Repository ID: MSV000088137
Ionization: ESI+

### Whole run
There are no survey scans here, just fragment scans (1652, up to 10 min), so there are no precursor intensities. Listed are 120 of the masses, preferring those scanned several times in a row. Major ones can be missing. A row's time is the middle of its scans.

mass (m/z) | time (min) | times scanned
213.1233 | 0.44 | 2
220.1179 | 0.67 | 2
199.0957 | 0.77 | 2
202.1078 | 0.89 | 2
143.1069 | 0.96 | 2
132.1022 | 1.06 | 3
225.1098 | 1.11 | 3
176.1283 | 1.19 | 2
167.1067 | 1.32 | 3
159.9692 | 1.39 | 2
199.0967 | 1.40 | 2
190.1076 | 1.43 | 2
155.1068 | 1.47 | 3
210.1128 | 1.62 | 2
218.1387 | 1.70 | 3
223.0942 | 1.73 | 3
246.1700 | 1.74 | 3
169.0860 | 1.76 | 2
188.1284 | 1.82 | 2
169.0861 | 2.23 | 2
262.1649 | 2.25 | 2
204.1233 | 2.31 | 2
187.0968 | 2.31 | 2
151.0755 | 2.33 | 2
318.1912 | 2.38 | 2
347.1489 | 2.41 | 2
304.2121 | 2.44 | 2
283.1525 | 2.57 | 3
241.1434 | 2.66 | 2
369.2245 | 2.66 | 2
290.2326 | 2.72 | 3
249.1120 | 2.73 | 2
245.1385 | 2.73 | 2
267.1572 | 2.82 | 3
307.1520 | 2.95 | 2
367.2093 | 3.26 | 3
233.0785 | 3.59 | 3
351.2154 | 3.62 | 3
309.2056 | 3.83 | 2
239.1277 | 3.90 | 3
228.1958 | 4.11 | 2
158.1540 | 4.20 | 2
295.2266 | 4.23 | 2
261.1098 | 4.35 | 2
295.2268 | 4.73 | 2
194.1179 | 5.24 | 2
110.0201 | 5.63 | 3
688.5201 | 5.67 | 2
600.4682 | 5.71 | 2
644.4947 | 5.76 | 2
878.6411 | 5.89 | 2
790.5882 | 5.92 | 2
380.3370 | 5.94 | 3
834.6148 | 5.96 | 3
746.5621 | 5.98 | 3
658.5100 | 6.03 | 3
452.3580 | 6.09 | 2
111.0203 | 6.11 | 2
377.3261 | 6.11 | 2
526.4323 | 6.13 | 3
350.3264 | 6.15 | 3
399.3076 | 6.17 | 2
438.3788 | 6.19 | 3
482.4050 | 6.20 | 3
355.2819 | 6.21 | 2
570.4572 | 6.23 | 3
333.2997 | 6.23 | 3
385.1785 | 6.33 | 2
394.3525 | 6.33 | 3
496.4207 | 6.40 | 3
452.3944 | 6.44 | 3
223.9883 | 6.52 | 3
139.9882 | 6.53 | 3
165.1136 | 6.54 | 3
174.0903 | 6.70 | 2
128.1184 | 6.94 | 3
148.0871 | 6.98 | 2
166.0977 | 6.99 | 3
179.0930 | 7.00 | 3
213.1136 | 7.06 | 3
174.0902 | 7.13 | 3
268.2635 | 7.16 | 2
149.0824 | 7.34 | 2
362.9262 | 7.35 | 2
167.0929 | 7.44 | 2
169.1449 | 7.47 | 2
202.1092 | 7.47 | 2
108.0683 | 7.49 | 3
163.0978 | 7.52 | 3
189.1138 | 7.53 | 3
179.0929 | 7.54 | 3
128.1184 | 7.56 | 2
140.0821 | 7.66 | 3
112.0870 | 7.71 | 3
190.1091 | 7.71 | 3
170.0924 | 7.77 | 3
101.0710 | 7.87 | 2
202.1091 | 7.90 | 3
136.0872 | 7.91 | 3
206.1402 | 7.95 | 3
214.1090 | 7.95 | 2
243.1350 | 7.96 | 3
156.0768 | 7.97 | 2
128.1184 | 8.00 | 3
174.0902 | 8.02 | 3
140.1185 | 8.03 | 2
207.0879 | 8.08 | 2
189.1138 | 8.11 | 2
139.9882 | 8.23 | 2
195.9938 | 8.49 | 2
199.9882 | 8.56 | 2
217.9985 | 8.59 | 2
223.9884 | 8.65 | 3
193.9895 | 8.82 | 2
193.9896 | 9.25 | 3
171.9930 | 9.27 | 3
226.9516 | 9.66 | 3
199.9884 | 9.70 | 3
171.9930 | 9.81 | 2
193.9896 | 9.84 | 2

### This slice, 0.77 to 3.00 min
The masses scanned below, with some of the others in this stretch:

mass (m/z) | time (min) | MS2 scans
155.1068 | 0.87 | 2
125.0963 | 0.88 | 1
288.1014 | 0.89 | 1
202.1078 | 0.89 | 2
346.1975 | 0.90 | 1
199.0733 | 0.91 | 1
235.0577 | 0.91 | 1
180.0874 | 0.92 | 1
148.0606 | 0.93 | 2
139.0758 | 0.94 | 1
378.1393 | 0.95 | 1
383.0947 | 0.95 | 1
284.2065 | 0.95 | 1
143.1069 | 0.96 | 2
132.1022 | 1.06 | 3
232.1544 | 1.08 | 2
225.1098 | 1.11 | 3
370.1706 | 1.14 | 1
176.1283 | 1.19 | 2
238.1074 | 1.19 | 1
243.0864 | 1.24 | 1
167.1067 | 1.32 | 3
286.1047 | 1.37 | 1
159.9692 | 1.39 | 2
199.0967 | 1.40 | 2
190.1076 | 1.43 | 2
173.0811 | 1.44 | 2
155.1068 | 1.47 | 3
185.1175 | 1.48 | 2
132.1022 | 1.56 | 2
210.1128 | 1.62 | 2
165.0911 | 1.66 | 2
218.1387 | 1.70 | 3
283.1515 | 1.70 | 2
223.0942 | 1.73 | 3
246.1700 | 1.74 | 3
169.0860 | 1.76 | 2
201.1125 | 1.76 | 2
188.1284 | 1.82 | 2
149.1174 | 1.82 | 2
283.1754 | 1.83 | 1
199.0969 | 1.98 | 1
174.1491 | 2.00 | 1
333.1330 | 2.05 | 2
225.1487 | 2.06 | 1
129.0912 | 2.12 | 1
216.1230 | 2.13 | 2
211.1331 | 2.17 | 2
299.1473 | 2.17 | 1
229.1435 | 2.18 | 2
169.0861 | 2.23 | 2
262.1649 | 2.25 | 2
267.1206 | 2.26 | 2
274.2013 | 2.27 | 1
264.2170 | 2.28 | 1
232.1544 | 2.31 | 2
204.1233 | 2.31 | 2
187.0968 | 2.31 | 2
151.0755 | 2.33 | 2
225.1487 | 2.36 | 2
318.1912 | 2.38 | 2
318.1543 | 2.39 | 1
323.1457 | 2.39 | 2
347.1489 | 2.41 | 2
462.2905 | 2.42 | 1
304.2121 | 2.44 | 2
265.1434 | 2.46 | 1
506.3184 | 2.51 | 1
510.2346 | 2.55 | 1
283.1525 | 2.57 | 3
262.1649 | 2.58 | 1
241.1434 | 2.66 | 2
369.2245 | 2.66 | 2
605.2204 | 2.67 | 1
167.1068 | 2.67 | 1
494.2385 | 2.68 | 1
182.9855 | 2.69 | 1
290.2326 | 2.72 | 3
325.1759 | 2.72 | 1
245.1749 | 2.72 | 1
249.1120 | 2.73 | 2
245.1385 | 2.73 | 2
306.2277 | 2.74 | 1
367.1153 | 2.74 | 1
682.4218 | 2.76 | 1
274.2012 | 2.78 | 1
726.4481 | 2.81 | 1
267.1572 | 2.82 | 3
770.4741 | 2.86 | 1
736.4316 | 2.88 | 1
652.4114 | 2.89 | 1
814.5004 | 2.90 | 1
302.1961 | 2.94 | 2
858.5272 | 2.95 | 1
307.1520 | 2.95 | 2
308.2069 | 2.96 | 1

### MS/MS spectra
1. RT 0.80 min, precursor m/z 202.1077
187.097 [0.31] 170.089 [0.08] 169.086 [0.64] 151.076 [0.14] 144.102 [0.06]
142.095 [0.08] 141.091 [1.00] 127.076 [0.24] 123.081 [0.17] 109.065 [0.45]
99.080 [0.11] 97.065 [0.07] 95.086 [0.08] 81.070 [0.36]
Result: Best ion formula, uncertain: C9H16NO4+. (p = 0.79).
Peak formulas, by exact mass: 144.102 C7H14NO2+ (loss of C2H2O2); 141.091 C8H13O2+ (loss of CH3NO2); 127.076 C7H11O2+ (loss of C2H5NO2); 123.081 C8H11O+ (loss of CH5NO3); 109.065 C7H9O+ (loss of C2H7NO3); 99.080 C6H11O+; 97.065 C6H9O+; 95.086 C7H11+; 81.070 C6H9+

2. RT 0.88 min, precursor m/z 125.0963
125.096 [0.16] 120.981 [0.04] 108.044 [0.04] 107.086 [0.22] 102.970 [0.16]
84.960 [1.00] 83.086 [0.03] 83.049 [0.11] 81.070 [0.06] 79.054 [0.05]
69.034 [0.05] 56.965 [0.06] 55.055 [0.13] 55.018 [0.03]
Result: C8H13O+; most likely C8H12O as [M+H]+. No structure assigned. Much of the strong signal is not assigned to this ion.

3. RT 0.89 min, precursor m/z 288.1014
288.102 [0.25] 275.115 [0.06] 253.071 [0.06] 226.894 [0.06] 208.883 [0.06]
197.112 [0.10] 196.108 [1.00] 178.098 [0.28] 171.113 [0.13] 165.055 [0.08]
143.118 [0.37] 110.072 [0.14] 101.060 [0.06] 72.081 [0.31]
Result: Best ion formula, uncertain: C11H18N3O4S+. Another ion of the same compound would help confirm this. (p = 0.51).
Peak formulas, by exact mass: 288.102 C11H18N3O4S+ precursor; 196.108 C9H14N3O2+ (loss of C2H4O2S); 178.098 C9H12N3O+; 171.113 C8H15N2O2+; 165.055 C9H9O3+; 143.118 C7H15N2O+; 110.072 C5H8N3+; 101.060 C5H9O2+; 72.081 C4H10N+

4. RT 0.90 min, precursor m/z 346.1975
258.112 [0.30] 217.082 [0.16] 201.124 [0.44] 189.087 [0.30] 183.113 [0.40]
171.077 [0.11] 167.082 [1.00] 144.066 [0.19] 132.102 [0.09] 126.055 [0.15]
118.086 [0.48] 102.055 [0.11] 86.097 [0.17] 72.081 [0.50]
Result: Tentatively Glu-Val-Val, CC(C)C(NC(=O)C(NC(=O)C(N)CCC(=O)O)C(C)C)C(=O)O or a related isomer (C15H27N3O6, [M+H]+). (p = 0.52). Likely class: Polypeptides.
Chance of each structure for C15H27N3O6 [M+H]+: Glu-Val-Val, CC(C)C(NC(=O)C(NC(=O)C(N)CCC(=O)O)C(C)C)C(=O)O 41%; none of these 59%
Peak formulas, by exact mass: 217.082 C8H13N2O5+; 201.124 C9H17N2O3+; 189.087 C7H13N2O4+; 183.113 C9H15N2O2+; 171.077 C7H11N2O3+; 167.082 C8H11N2O2+; 144.066 C6H10NO3+; 132.102 C6H14NO2+; 126.055 C6H8NO2+; 118.086 C5H12NO2+; 102.055 C4H8NO2+; 86.097 C5H12N+; 72.081 C4H10N+

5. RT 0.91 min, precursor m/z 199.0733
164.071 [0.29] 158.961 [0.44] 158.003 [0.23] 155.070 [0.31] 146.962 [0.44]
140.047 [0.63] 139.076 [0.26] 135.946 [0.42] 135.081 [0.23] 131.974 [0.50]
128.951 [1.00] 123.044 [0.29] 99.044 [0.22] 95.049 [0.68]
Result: Likely calcium adduct ion: CaC5H16N2O2Na+. This scan alone may not settle the call. (p = 0.72)

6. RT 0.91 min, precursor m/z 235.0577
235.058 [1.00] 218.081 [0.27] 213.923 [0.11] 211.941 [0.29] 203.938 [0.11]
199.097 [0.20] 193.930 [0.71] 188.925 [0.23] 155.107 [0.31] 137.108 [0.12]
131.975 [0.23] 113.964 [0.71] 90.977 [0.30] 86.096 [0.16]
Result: Likely inorganic or metal-containing ion. This scan alone may not settle the call. (p = 0.78)

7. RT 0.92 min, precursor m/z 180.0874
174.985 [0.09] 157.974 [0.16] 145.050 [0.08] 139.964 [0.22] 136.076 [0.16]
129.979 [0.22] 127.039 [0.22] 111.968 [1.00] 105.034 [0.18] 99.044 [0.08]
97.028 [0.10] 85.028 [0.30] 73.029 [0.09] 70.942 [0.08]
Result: C6H14NO5+; most likely C6H10O5 as [M+NH4]+. No structure assigned. Much of the strong signal is not assigned to this ion.

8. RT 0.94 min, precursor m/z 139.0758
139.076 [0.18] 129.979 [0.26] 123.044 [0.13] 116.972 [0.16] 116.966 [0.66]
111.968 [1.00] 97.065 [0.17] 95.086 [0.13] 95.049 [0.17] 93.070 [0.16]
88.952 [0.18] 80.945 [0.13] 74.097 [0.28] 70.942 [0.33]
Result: Best ion formula, uncertain: C8H11O2+. The call may need more than this one scan. Much of the strong signal is not assigned to this ion.

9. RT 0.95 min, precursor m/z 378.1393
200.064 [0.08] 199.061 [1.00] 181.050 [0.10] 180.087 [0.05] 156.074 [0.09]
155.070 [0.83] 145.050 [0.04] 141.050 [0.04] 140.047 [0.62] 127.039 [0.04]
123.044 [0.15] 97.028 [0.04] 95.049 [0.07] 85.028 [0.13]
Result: Glucosyringic acid, COc1cc(C(=O)O)cc(OC)c1OC1OC(CO)C(O)C(O)C1O or a close isomer (C15H20O10, [M+NH4]+). (p = 0.94). Likely class: Tannins.
Chance of each structure for C15H20O10 [M+NH4]+: Glucosyringic acid, COc1cc(C(=O)O)cc(OC)c1OC1OC(CO)C(O)C(O)C1O 40%; Benzoic acid + 1O, 2MeO, O-Hex, COc1cc(C(=O)OC2OC(CO)C(O)C(O)C2O)cc(OC)c1O 12%; none of these 48%
Peak formulas, by exact mass: 199.061 C9H11O5+; 181.050 C9H9O4+; 180.087 C6H14NO5+; 155.070 C8H11O3+; 145.050 C6H9O4+; 140.047 C7H8O3+•; 123.044 C7H7O2+; 97.028 C5H5O2+; 95.049 C6H7O+; 85.028 C4H5O2+

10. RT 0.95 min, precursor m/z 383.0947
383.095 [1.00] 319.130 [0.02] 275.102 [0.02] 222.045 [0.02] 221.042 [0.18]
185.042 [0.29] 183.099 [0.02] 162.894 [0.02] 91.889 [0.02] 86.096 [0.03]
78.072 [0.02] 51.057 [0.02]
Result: Appears at about the same time as scan 9, and together they fit one molecule, C15H20O10, as [M+NH4]+ there and [M+Na]+ here. Going by this scan only: Losses from the precursor: C6H10O5 to 221.042. Fragments with one fitting formula: 86.096 C5H12N+. No confident formula. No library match.

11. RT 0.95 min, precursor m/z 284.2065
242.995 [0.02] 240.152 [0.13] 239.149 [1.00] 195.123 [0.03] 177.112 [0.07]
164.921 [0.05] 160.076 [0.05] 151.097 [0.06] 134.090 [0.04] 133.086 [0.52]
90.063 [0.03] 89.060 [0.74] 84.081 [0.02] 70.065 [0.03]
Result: [M+NH4]+ of C12H26O6; best candidate, uncertain: 3,6,9,12,15-Pentaoxaheptadecan-1-ol, CCOCCOCCOCCOCCOCCO. (p = 0.54). Likely class: Organooxygen compounds.
Chance of each structure for C12H26O6 [M+NH4]+: 3,6,9,12,15-Pentaoxaheptadecan-1-ol, CCOCCOCCOCCOCCOCCO 54%; none of these 46%
Peak formulas, by exact mass: 239.149 C10H23O6+ (loss of C2H7N); 151.097 C6H15O4+; 133.086 C6H13O3+; 89.060 C4H9O2+

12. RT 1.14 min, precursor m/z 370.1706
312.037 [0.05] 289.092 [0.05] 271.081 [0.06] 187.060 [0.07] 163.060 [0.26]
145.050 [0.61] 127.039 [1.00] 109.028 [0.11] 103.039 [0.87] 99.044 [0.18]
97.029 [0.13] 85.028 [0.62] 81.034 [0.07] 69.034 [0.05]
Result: C14H28NO10+; most likely C14H24O10 as [M+NH4]+. No structure assigned. (p = 0.99). Likely class: Saccharolipids.
Chance of each structure for C14H24O10 [M+NH4]+: CCOC1OC(COC(=O)CC(C)(O)CC(=O)O)C(O)C(O)C1O 23%; CCOC1OC(CO)C(OC(=O)CC(C)(O)CC(=O)O)C(O)C1O 7%; none of these 70%
Peak formulas, by exact mass: 289.092 C12H17O8+; 271.081 C12H15O7+; 187.060 C8H11O5+; 163.060 C6H11O5+; 145.050 C6H9O4+; 127.039 C6H7O3+; 109.028 C6H5O2+; 103.039 C4H7O3+; 99.044 C5H7O2+; 97.029 C5H5O2+; 85.028 C4H5O2+; 81.034 C5H5O+; 69.034 C4H5O+

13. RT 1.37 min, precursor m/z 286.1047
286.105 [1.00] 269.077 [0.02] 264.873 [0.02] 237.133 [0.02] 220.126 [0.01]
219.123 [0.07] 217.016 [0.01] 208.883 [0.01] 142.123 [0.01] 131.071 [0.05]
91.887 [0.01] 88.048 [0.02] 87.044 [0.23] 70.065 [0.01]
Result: The ion is C14H17NNaO4+. Another ion of the same compound would help confirm this. (p = 0.91).
Peak formulas, by exact mass: 286.105 C14H17NNaO4+ precursor; 131.071 C6H11O3+; 87.044 C4H7O2+; 70.065 C4H8N+

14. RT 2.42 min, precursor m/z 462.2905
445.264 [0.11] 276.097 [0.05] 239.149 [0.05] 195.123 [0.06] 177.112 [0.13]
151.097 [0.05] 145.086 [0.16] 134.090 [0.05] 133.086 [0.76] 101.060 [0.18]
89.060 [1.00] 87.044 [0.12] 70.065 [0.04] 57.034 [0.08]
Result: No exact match. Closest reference: undecaethylene glycol, OCCOCCOCCOCCOCCOCCOCCOCCOCCOCCOCCO ([M+NH4]+ 520.3328), shifted by -58.0419 (-C3H6O). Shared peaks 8, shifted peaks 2. Ion C19H44NO11+, neutral C19H40O11. The formula is firmer than the structure.
Peak formulas, by exact mass: 445.264 C19H41O11+ (loss of NH3); 177.112 C8H17O4+; 133.086 C6H13O3+; 89.060 C4H9O2+; 87.044 C4H7O2+

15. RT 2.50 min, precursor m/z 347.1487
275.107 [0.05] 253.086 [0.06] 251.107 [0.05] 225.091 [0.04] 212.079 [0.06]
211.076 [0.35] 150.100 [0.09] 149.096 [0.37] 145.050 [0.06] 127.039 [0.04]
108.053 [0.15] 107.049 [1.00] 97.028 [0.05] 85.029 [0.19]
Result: C19H23O6+; most likely C19H22O6 as [M+H]+. No structure assigned. (p = 0.97).
Peak formulas, by exact mass: 275.107 C19H15O2+; 253.086 C16H13O3+; 251.107 C17H15O2+; 225.091 C15H13O2+; 211.076 C14H11O2+; 149.096 C10H13O+; 145.050 C6H9O4+; 107.049 C7H7O+; 97.028 C5H5O2+; 85.029 C4H5O2+

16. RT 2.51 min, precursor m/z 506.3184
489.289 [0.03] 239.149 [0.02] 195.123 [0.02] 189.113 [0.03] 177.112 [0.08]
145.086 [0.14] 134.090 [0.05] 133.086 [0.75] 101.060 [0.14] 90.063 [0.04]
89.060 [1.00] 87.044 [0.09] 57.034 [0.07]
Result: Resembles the [M+NH4]+ spectrum of undecaethylene glycol (OCCOCCOCCOCCOCCOCCOCCOCCOCCOCCOCCO, m/z 520.3328); the precursor differs by -CH2. (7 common, 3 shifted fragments) Formula C21H44O12, [M+NH4]+. Likely change: one CH2 fewer (demethylated form or lower homolog). Treat the relationship as a lead only.
Peak formulas, by exact mass: 177.112 C8H17O4+; 133.086 C6H13O3+; 89.060 C4H9O2+; 87.044 C4H7O2+

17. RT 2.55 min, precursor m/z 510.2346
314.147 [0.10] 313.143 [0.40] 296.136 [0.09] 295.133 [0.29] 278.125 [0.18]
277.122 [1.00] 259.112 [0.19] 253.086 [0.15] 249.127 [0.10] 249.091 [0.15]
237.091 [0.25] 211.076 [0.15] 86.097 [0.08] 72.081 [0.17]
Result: C25H36NO10+; most likely C25H32O10 as [M+NH4]+. No structure assigned. (p = 0.94).
Peak formulas, by exact mass: 313.143 C19H21O4+; 277.122 C19H17O2+; 259.112 C19H15O+; 253.086 C16H13O3+; 249.127 C18H17O+; 249.091 C17H13O2+; 237.091 C16H13O2+; 211.076 C14H11O2+

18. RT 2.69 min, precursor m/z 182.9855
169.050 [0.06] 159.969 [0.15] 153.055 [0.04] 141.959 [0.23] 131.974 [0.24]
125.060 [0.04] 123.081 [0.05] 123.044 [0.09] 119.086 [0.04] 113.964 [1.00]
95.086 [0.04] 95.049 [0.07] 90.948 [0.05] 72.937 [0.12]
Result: Likely inorganic or metal-containing ion. (p = 0.80)

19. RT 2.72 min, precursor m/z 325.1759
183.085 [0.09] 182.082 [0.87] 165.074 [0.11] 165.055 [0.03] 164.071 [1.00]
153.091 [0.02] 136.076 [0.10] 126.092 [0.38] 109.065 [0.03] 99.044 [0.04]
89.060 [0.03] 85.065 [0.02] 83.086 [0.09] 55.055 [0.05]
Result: Best ion formula, uncertain: C16H25N2O5+. This scan alone may not settle the call. (p = 0.75).
Peak formulas, by exact mass: 182.082 C9H12NO3+; 164.071 C9H10NO2+; 136.076 C8H10NO+; 126.092 C7H12NO+; 83.086 C6H11+; 55.055 C4H7+

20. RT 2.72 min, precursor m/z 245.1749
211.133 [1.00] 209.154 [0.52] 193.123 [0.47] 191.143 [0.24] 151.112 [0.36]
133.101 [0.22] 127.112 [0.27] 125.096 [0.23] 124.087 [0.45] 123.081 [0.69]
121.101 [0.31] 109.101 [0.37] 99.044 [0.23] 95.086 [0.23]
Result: Losses from the precursor: 2 H2O to 209.154, 3 H2O to 191.143. Fragments with one fitting formula: 127.112 C8H15O+, 125.096 C8H13O+, 124.087 C6H10N3+, 109.101 C8H13+, 99.044 C5H7O2+, 95.086 C7H11+. No confident formula. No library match.

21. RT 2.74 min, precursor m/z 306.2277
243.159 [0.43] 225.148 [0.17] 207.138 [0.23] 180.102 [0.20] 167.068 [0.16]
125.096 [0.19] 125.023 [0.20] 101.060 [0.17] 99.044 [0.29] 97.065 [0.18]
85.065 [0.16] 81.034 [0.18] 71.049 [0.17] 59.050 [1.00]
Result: Best ion formula, uncertain: C15H32NO5+. This scan alone may not settle the call. (p = 0.75).
Peak formulas, by exact mass: 243.159 C13H23O4+; 225.148 C13H21O3+; 207.138 C13H19O2+; 125.096 C8H13O+; 125.023 C6H5O3+; 101.060 C5H9O2+; 99.044 C5H7O2+; 97.065 C6H9O+; 85.065 C5H9O+; 81.034 C5H5O+; 71.049 C4H7O+; 59.050 C3H7O+

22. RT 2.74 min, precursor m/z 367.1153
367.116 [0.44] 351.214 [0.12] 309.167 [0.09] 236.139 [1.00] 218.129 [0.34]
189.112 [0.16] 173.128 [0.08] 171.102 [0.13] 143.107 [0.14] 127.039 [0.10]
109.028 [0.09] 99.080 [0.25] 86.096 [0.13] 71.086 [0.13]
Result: Fragments with one fitting formula: 173.128 C8H17N2O2+, 171.102 C9H15O3+, 143.107 C8H15O2+, 127.039 C6H7O3+, 109.028 C6H5O2+, 99.080 C6H11O+, 86.096 C5H12N+, 71.086 C5H11+. No confident formula. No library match.

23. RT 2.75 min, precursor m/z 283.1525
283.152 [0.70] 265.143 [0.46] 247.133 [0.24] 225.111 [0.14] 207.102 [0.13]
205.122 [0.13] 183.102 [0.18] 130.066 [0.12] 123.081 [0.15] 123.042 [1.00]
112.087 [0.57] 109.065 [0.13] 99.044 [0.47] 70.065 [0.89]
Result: Losses from the precursor: H2O to 265.143, 2 H2O to 247.133. Fragments with one fitting formula: 130.066 C9H8N+, 123.081 C8H11O+, 112.087 C5H10N3+, 109.065 C7H9O+, 99.044 C5H7O2+, 70.065 C4H8N+. No confident formula. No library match.

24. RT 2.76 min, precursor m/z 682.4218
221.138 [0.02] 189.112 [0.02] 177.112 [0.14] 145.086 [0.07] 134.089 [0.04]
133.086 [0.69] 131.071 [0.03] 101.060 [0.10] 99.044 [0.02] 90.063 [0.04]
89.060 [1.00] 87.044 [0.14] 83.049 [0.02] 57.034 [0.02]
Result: C29H64NO16+; most likely C29H60O16 as [M+NH4]+. No structure assigned. (p = 0.79).
Chance of each structure for C29H60O16 [M+NH4]+: OCCOCCOCCOCCOCCOCCOCCOCC(O)COCCOCCOCCOCCOCCOCCO (in silico) 9%; COC(O)COCCOCCOCCOCCOCCOCCOCCOCCOCCOCCOCCOCCOCCO 5%; OCCOCCOCCOCCOCCOCCOCC(O)CC(O)COCCOCCOCCOCCOCCOCCO (in silico) 3%; none of these 83%
Peak formulas, by exact mass: 177.112 C8H17O4+; 145.086 C7H13O3+; 133.086 C6H13O3+; 101.060 C5H9O2+; 89.060 C4H9O2+; 87.044 C4H7O2+

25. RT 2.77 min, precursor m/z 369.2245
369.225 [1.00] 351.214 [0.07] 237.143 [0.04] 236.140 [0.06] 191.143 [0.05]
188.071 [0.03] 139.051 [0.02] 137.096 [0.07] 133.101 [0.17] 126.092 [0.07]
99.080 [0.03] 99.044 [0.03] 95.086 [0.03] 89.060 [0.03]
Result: Best ion formula, uncertain: C18H34NaO6+. This scan alone may not settle the call. (p = 0.81).
Peak formulas, by exact mass: 369.225 C18H34NaO6+ precursor; 351.214 C18H32NaO5+ (loss of H2O); 191.143 C13H19O+; 137.096 C9H13O+; 133.101 C10H13+; 99.080 C6H11O+; 99.044 C5H7O2+; 95.086 C7H11+; 89.060 C4H9O2+

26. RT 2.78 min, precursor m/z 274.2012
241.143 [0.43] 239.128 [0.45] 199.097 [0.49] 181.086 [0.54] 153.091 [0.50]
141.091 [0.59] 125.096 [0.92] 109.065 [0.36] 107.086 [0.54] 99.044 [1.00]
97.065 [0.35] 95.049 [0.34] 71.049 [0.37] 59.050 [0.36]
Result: Best ion formula, uncertain: C14H28NO4+. (p = 0.89).
Peak formulas, by exact mass: 141.091 C8H13O2+; 125.096 C8H13O+; 109.065 C7H9O+; 107.086 C8H11+; 99.044 C5H7O2+; 97.065 C6H9O+; 95.049 C6H7O+; 71.049 C4H7O+; 59.050 C3H7O+

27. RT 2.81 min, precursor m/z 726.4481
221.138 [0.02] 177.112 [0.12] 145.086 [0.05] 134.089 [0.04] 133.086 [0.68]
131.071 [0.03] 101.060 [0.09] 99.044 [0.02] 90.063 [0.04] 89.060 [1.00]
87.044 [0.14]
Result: C31H68NO17+; most likely C31H64O17 as [M+NH4]+. No structure assigned. (p = 0.81). Likely class: Glycerolipids.
Chance of each structure for C31H64O17 [M+NH4]+: OCCOCCOCCOCCOCCOCCOCCOCC(O)COCCOCCOCCOCCOCCOCCOCCO (in silico) 7%; OCCOCCOCCOCCOCCOCCOCCOCCOCC(O)COCCOCCOCCOCCOCCOCCO (in silico) 3%; none of these 90%
Peak formulas, by exact mass: 177.112 C8H17O4+; 145.086 C7H13O3+; 133.086 C6H13O3+; 101.060 C5H9O2+; 89.060 C4H9O2+; 87.044 C4H7O2+

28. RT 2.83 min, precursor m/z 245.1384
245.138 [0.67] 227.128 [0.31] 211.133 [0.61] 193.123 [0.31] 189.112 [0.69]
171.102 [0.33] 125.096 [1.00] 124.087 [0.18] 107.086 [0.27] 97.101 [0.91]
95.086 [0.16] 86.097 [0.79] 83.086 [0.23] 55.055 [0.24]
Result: Losses from the precursor: H2O to 227.128, C6H10O5 to 83.086. Fragments with one fitting formula: 171.102 C9H15O3+, 125.096 C8H13O+, 124.087 C6H10N3+, 107.086 C8H11+, 97.101 C7H13+, 95.086 C7H11+, 86.097 C5H12N+, 83.086 C6H11+, 55.055 C4H7+. No confident formula. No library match.

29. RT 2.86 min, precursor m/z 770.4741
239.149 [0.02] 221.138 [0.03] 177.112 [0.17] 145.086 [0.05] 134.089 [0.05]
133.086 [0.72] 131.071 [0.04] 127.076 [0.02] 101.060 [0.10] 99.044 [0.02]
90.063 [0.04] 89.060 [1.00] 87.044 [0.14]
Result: C33H72NO18+; most likely C33H68O18 as [M+NH4]+. No structure assigned. (p = 0.90).
Chance of each structure for C33H68O18 [M+NH4]+: OCCOCCOCCOCCOCCOCC(COCCOCCOCCOCCOCCO)OCCOCCOCCOCCOCCO 13%; none of these 87%
Peak formulas, by exact mass: 177.112 C8H17O4+; 145.086 C7H13O3+; 133.086 C6H13O3+; 101.060 C5H9O2+; 89.060 C4H9O2+; 87.044 C4H7O2+

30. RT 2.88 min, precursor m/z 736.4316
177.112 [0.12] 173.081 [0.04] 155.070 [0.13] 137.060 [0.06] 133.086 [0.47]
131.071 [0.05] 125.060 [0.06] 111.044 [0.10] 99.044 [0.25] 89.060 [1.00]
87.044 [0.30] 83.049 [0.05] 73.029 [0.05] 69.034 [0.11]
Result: C32H66NO17+; most likely C32H62O17 as [M+NH4]+. No structure assigned. (p = 0.88).
Chance of each structure for C32H62O17 [M+NH4]+: OCCOCCOCCOCCOCCOCCOCCOC1COC2C(OCCOCCOCCOCCOCCOCCO)COC12 (in silico) 12%; none of these 88%
Peak formulas, by exact mass: 177.112 C8H17O4+; 155.070 C8H11O3+; 137.060 C8H9O2+; 133.086 C6H13O3+; 131.071 C6H11O3+; 125.060 C7H9O2+; 111.044 C6H7O2+; 99.044 C5H7O2+; 89.060 C4H9O2+; 87.044 C4H7O2+; 83.049 C5H7O+; 73.029 C3H5O2+; 69.034 C4H5O+

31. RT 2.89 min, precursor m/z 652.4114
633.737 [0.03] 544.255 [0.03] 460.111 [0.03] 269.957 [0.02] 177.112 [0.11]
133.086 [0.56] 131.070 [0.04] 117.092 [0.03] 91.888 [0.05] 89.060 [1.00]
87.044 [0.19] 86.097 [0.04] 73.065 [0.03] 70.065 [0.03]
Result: [M+NH4]+ of C28H58O15, probably HO-PEG14-OH, OCCOCCOCCOCCOCCOCCOCCOCCOCCOCCOCCOCCOCCOCCO. (p = 0.84). Likely class: Organooxygen compounds.
Chance of each structure for C28H58O15 [M+NH4]+: HO-PEG14-OH, OCCOCCOCCOCCOCCOCCOCCOCCOCCOCCOCCOCCOCCOCCO 84%; none of these 16%
Peak formulas, by exact mass: 177.112 C8H17O4+; 133.086 C6H13O3+; 131.070 C6H11O3+; 89.060 C4H9O2+; 87.044 C4H7O2+

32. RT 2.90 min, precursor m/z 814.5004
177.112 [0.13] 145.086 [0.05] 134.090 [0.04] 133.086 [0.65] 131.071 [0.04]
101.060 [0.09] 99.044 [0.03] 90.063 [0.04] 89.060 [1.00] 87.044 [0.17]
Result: C35H76NO19+; most likely C35H72O19 as [M+NH4]+. No structure assigned. (p = 0.90).
Chance of each structure for C35H72O19 [M+NH4]+: OCCOCCOCCOCCOCCOCCOCCOCCOCCOCCOCCOCCOCCOCCOCCOCCOCC(O)CO (in silico) 8%; OCCOCCOCCOCCOCC(COCCOCCOCCO)(COCCOCCOCCOCCO)COCCOCCOCCOCCO 5%; none of these 87%
Peak formulas, by exact mass: 177.112 C8H17O4+; 145.086 C7H13O3+; 133.086 C6H13O3+; 101.060 C5H9O2+; 89.060 C4H9O2+; 87.044 C4H7O2+

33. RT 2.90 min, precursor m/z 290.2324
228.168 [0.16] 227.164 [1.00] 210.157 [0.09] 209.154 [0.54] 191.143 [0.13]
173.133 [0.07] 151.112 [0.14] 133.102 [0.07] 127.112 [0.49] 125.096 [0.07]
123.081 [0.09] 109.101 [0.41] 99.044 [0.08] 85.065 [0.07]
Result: C15H32NO4+; most likely C15H28O4 as [M+NH4]+. No structure assigned. (p = 0.85).
Peak formulas, by exact mass: 227.164 C13H23O3+; 209.154 C13H21O2+; 191.143 C13H19O+; 173.133 C13H17+; 151.112 C10H15O+; 133.102 C10H13+; 127.112 C8H15O+; 125.096 C8H13O+; 123.081 C8H11O+; 109.101 C8H13+; 99.044 C5H7O2+; 85.065 C5H9O+

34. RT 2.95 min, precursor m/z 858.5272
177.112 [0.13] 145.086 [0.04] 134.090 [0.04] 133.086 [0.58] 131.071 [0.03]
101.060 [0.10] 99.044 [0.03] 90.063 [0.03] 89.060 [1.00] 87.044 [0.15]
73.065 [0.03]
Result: Best ion formula, uncertain: C37H80NO20+. (p = 0.69).
Peak formulas, by exact mass: 177.112 C8H17O4+; 133.086 C6H13O3+; 101.060 C5H9O2+; 89.060 C4H9O2+; 87.044 C4H7O2+

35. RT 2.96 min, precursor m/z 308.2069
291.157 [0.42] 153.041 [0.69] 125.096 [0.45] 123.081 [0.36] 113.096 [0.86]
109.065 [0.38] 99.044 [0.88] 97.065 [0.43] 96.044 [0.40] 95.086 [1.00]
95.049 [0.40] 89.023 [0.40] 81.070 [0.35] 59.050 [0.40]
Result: Best ion formula, uncertain: C14H30NO6+. (p = 0.81).
Peak formulas, by exact mass: 125.096 C8H13O+; 123.081 C8H11O+; 113.096 C7H13O+; 109.065 C7H9O+; 99.044 C5H7O2+; 97.065 C6H9O+; 95.086 C7H11+; 95.049 C6H7O+; 89.023 C3H5O3+; 81.070 C6H9+; 59.050 C3H7O+

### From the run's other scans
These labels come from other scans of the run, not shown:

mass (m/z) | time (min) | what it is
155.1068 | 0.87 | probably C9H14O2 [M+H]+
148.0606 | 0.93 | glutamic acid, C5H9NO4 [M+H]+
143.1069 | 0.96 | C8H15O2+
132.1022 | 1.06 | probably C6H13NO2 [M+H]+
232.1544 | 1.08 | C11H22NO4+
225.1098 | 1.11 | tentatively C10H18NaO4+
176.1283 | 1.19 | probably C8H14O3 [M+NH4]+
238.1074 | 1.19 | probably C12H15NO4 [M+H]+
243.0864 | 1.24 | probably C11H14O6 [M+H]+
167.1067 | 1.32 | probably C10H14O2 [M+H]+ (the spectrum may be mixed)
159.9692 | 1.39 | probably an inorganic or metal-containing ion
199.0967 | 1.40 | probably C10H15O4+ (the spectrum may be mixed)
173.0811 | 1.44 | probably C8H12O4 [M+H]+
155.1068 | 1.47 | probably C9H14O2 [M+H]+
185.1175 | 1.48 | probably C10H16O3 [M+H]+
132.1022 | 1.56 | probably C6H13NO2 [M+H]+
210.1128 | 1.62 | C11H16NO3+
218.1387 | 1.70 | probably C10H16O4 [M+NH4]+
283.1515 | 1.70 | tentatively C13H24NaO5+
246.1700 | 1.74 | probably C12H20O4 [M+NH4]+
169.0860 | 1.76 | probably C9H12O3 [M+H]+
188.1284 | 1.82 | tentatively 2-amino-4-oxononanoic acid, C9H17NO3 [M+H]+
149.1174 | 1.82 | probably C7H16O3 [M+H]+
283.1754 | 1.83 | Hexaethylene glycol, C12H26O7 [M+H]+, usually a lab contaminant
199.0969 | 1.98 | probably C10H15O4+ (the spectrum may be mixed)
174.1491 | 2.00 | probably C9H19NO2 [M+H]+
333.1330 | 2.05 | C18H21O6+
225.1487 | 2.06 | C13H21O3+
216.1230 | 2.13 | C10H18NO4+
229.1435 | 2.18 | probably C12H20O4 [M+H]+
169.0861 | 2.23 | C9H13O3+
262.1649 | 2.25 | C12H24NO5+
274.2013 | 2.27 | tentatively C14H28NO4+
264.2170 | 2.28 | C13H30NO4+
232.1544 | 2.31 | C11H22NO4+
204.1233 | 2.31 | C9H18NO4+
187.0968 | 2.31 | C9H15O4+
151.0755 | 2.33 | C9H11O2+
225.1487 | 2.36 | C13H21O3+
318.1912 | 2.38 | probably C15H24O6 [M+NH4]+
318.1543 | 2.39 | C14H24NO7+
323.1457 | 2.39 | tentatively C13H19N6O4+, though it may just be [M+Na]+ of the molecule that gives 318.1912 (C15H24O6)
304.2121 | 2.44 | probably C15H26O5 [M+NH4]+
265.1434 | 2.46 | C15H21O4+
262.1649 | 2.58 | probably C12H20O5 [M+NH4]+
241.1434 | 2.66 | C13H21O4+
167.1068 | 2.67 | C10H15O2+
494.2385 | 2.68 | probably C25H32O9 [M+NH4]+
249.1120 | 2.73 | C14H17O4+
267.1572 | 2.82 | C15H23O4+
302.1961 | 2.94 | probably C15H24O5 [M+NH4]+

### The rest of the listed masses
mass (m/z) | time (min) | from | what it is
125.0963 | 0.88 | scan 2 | probably C8H12O [M+H]+ (the spectrum may be mixed)
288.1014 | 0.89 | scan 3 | tentatively C11H18N3O4S+
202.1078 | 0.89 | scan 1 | tentatively C9H16NO4+
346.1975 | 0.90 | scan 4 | tentatively Glu-Val-Val or an isomer, C15H27N3O6 [M+H]+
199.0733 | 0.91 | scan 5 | probably a calcium adduct ion
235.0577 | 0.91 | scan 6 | probably an inorganic or metal-containing ion
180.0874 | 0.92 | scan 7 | probably C6H10O5 [M+NH4]+ (the spectrum may be mixed)
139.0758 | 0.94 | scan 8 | tentatively C8H11O2+ (the spectrum may be mixed)
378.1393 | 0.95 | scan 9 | Glucosyringic acid or an isomer, C15H20O10 [M+NH4]+
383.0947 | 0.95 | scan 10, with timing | probably [M+Na]+ of the molecule that gives 378.1393 (Glucosyringic acid or an isomer)
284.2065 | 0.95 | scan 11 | tentatively 3,6,9,12,15-Pentaoxaheptadecan-1-ol, C12H26O6 [M+NH4]+, usually a lab contaminant
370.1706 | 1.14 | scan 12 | probably C14H24O10 [M+NH4]+
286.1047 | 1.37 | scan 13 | probably C14H17NNaO4+
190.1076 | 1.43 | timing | probably [M+NH4]+ of the molecule that gives 173.0811 (C8H12O4)
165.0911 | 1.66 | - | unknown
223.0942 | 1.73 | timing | probably [M+Na]+ of the molecule that gives 218.1387 (C10H16O4)
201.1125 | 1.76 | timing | probably [M+H]+ of the molecule that gives 218.1387 (C10H16O4)
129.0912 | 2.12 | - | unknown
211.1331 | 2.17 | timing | probably [M+H-H2O]+ of the molecule that gives 229.1435 (C12H20O4)
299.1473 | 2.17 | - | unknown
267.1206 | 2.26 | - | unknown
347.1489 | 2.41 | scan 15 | probably C19H22O6 [M+H]+
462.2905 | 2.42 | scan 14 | probably C19H40O11 [M+NH4]+, in a PEG-type series, so probably a contaminant
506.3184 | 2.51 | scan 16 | probably C21H44O12 [M+NH4]+, in a PEG-type series, so probably a contaminant
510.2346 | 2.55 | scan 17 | probably C25H32O10 [M+NH4]+
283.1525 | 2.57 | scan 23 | unknown
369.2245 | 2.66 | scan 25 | tentatively C18H34NaO6+
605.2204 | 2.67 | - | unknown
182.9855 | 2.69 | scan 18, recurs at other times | probably an inorganic or metal-containing ion (perhaps background, or a peak's tail)
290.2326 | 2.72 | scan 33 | probably C15H28O4 [M+NH4]+
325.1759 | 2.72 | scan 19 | tentatively C16H25N2O5+
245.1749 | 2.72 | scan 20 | unknown
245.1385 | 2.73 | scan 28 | unknown
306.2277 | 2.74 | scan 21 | tentatively C15H32NO5+
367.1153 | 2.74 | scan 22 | unknown
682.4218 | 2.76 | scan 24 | probably C29H60O16 [M+NH4]+, in a PEG-type series, so probably a contaminant
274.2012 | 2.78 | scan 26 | tentatively C14H28NO4+
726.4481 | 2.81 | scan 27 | probably C31H64O17 [M+NH4]+, in a PEG-type series, so probably a contaminant
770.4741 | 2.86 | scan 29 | probably C33H68O18 [M+NH4]+, in a PEG-type series, so probably a contaminant
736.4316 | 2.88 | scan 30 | probably C32H62O17 [M+NH4]+, in a PEG-type series, so probably a contaminant
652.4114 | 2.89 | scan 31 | likely HO-PEG14-OH, C28H58O15 [M+NH4]+, usually a lab contaminant
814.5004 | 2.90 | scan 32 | probably C35H72O19 [M+NH4]+, in a PEG-type series, so probably a contaminant
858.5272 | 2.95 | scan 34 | tentatively C37H80NO20+, in a PEG-type series, so probably a contaminant
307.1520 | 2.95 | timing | probably [M+Na]+ of the molecule that gives 302.1961 (C15H24O5)
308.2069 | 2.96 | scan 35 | tentatively C14H30NO6+

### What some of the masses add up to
- At 0.95 min, 2 masses probably come from one molecule, Glucosyringic acid or an isomer (C15H20O10): 378.1393 [M+NH4]+ and 383.0947 [M+Na]+.
- At 1.44 min, 2 masses probably come from one molecule, C8H12O4: 173.0811 [M+H]+ and 190.1076 [M+NH4]+.
- At 1.70 min, 3 masses probably come from one molecule, C10H16O4: 218.1387 [M+NH4]+, 201.1125 [M+H]+ and 223.0942 [M+Na]+.
- At 2.18 min, 2 masses probably come from one molecule, C12H20O4: 229.1435 [M+H]+ and 211.1331 [M+H-H2O]+.
- At 2.94 min, 2 masses probably come from one molecule, C15H24O5: 302.1961 [M+NH4]+ and 307.1520 [M+Na]+.